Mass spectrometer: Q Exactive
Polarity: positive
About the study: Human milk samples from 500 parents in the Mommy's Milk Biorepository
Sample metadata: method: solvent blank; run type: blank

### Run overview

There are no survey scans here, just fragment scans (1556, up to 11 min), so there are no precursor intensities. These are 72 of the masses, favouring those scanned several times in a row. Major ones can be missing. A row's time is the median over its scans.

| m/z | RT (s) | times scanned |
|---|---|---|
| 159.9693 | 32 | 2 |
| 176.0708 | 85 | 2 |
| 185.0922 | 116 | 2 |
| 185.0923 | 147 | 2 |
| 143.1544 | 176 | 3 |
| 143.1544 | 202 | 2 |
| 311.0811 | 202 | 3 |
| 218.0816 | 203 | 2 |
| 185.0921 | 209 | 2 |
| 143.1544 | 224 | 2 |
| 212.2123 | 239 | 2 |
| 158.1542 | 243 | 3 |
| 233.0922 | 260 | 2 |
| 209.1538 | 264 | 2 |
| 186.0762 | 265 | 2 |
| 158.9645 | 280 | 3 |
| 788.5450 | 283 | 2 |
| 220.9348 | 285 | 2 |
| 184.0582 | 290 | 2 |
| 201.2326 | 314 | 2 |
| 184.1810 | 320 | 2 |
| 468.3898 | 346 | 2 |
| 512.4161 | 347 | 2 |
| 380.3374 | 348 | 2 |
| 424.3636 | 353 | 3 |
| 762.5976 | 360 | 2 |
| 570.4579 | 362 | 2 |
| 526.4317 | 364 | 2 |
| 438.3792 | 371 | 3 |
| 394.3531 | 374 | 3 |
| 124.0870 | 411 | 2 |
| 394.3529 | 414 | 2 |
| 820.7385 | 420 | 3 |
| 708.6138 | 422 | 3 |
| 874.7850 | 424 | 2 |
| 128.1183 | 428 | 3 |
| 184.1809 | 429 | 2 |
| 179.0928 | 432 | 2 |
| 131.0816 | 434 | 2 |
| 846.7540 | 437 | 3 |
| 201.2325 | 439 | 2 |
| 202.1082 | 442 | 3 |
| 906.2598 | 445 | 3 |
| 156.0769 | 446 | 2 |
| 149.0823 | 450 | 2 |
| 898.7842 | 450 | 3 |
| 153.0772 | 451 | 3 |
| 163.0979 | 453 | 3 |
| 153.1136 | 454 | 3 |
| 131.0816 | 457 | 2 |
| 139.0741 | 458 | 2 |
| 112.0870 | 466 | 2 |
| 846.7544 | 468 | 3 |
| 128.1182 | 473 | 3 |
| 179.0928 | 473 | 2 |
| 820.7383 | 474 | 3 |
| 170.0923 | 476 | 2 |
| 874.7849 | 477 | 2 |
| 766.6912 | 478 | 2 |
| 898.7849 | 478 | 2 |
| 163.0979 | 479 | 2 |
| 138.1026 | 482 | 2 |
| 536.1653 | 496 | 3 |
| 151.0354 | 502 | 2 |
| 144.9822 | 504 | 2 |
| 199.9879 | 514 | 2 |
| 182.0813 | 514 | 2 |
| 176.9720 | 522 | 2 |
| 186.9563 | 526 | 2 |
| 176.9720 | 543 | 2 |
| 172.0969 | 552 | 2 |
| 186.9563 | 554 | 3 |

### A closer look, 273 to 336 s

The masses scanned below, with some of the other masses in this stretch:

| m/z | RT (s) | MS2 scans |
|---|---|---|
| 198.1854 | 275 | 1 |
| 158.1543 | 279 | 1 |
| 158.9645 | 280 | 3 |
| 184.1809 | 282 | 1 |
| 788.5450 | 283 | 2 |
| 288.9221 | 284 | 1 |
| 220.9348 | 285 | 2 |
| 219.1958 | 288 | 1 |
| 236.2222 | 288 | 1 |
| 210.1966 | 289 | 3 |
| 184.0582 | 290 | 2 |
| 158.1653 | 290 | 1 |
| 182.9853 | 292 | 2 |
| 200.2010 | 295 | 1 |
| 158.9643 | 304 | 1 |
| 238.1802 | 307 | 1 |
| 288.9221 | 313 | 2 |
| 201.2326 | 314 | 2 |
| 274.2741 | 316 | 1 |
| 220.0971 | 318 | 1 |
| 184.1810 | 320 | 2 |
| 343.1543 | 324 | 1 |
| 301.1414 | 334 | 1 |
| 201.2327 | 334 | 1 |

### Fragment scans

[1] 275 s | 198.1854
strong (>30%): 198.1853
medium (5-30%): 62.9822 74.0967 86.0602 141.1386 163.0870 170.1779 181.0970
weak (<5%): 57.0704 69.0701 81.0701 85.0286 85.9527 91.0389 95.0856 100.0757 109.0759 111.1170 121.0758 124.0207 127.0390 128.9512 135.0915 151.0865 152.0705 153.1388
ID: Likely formula C12H23NO ([M+H]+, ion C12H24NO+).

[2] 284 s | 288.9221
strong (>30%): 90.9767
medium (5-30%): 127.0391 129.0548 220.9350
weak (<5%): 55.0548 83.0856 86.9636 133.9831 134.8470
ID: Reads as inorganic or metal-containing ion.

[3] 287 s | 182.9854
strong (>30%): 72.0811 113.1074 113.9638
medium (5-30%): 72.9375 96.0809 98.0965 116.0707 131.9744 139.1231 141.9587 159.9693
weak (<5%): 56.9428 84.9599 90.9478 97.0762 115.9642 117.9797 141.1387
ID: Reads as inorganic or metal-containing ion.

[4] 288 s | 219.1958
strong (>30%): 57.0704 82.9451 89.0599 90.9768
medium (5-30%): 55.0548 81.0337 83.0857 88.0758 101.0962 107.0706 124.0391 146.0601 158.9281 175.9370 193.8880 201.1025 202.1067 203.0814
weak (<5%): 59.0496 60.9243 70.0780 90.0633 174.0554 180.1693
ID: Ion formula probably C12H27O3+. Class: Organooxygen compounds.
Peak assignments: 55.0548 = C4H7+; 57.0704 = C4H9+; 83.0857 = C6H11+; 101.0962 = C6H13O+; 107.0706 = C4H11O3+

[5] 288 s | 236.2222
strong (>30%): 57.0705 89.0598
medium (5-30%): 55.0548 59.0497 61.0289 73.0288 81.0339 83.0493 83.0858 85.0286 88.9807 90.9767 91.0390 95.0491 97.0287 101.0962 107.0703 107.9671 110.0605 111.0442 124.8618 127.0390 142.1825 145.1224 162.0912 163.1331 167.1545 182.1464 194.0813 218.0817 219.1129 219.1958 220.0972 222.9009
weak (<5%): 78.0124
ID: [M+NH4]+ of C12H26O3; best candidate, uncertain: 1-[2-(2-butoxyethoxy)ethoxy]butane, CCCCOCCOCCOCCCC.
Candidates for C12H26O3 [M+NH4]+, with the chance of each: 1-[2-(2-butoxyethoxy)ethoxy]butane, CCCCOCCOCCOCCCC 58%; something else 42%
Peak assignments: 55.0548 = C4H7+; 57.0705 = C4H9+; 59.0497 = C3H7O+; 61.0289 = C2H5O2+; 73.0288 = C3H5O2+; 83.0493 = C5H7O+; 83.0858 = C6H11+; 91.0390 = C3H7O3+; 101.0962 = C6H13O+; 107.0703 = C4H11O3+; 163.1331 = C8H19O3+ (loss of C4H11N); 219.1958 = C12H27O3+ (loss of NH3)

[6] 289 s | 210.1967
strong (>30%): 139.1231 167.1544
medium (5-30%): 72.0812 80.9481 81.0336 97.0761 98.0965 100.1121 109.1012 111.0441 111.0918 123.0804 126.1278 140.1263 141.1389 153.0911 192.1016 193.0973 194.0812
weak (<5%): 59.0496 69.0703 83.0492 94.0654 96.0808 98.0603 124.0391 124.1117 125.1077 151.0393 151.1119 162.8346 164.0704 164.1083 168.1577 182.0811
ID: Ion formula probably C12H24N3+.
Peak assignments: 72.0812 = C4H10N+; 94.0654 = C6H8N+; 96.0808 = C6H10N+; 97.0761 = C5H9N2+; 98.0965 = C6H12N+; 100.1121 = C6H14N+; 109.1012 = C8H13+; 111.0918 = C6H11N2+ (loss of C6H13N); 124.1117 = C8H14N+ (loss of C4H10N2); 125.1077 = C7H13N2+ (loss of C5H11N); 126.1278 = C8H16N+ (loss of C4H8N2); 139.1231 = C8H15N2+ (loss of C4H9N); 141.1389 = C8H17N2+ (loss of C4H7N); 167.1544 = C10H19N2+ (loss of C2H5N)

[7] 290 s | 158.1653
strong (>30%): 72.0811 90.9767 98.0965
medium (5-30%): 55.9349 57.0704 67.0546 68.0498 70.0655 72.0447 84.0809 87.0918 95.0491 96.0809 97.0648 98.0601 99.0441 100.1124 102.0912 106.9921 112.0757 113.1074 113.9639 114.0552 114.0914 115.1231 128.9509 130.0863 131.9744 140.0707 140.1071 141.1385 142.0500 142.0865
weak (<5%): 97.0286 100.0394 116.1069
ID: Likely formula C8H19N3 ([M+H]+, ion C8H20N3+).
Peak assignments: 57.0704 = C4H9+; 67.0546 = C5H7+; 68.0498 = C4H6N+; 70.0655 = C4H8N+ (loss of C4H12N2); 72.0811 = C4H10N+ (loss of C4H10N2); 84.0809 = C5H10N+ (loss of C3H10N2); 87.0918 = C4H11N2+ (loss of C4H9N); 98.0965 = C6H12N+ (loss of C2H8N2); 100.1124 = C6H14N+ (loss of C2H6N2); 113.1074 = C6H13N2+ (loss of C2H7N); 115.1231 = C6H15N2+ (loss of C2H5N); 141.1385 = C8H17N2+ (loss of NH3)

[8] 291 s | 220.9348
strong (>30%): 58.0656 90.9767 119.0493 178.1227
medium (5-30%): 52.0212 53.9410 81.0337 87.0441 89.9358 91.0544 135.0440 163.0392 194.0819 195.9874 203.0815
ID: Formula: undetermined. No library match.

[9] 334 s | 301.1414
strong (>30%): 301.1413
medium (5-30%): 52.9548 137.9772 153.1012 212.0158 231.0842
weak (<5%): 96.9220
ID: Ion formula probably C16H22NaO4+. This scan alone may not settle the call.

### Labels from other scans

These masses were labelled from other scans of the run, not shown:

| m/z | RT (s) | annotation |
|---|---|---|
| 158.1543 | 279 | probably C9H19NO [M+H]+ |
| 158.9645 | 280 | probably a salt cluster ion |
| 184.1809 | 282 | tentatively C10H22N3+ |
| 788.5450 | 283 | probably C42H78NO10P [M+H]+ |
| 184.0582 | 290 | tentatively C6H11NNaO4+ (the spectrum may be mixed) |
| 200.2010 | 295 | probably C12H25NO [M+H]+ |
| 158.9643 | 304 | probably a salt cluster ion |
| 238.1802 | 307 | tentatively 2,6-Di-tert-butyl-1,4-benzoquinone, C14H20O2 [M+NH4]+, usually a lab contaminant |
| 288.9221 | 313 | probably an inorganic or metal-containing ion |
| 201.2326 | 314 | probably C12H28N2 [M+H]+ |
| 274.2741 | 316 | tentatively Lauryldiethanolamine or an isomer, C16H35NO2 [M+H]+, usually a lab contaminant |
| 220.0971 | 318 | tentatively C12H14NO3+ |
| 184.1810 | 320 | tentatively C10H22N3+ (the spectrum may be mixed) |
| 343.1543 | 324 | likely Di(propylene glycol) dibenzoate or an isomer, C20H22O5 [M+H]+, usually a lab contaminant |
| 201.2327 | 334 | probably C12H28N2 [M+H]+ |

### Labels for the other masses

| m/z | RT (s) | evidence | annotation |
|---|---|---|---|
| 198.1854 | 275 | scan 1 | probably C12H23NO [M+H]+ |
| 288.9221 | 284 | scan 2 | probably an inorganic or metal-containing ion |
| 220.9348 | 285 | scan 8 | unknown |
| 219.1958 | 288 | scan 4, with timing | probably [M+H]+ of the molecule that gives 236.2222 (tentatively 1-[2-(2-butoxyethoxy)ethoxy]butane), usually a lab contaminant |
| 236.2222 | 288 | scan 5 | tentatively 1-[2-(2-butoxyethoxy)ethoxy]butane, C12H26O3 [M+NH4]+, usually a lab contaminant |
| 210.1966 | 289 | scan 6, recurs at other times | tentatively C12H24N3+ (perhaps background, or a peak's tail) |
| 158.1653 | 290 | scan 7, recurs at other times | probably C8H19N3 [M+H]+ (perhaps background, or a peak's tail) |
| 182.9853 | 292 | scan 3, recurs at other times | probably an inorganic or metal-containing ion (perhaps background, or a peak's tail) |
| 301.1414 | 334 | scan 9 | tentatively C16H22NaO4+ |

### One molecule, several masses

- At 288 s, 2 masses probably come from one molecule, tentatively 1-[2-(2-butoxyethoxy)ethoxy]butane (C12H26O3), usually a lab contaminant: 236.2222 [M+NH4]+ and 219.1958 [M+H]+.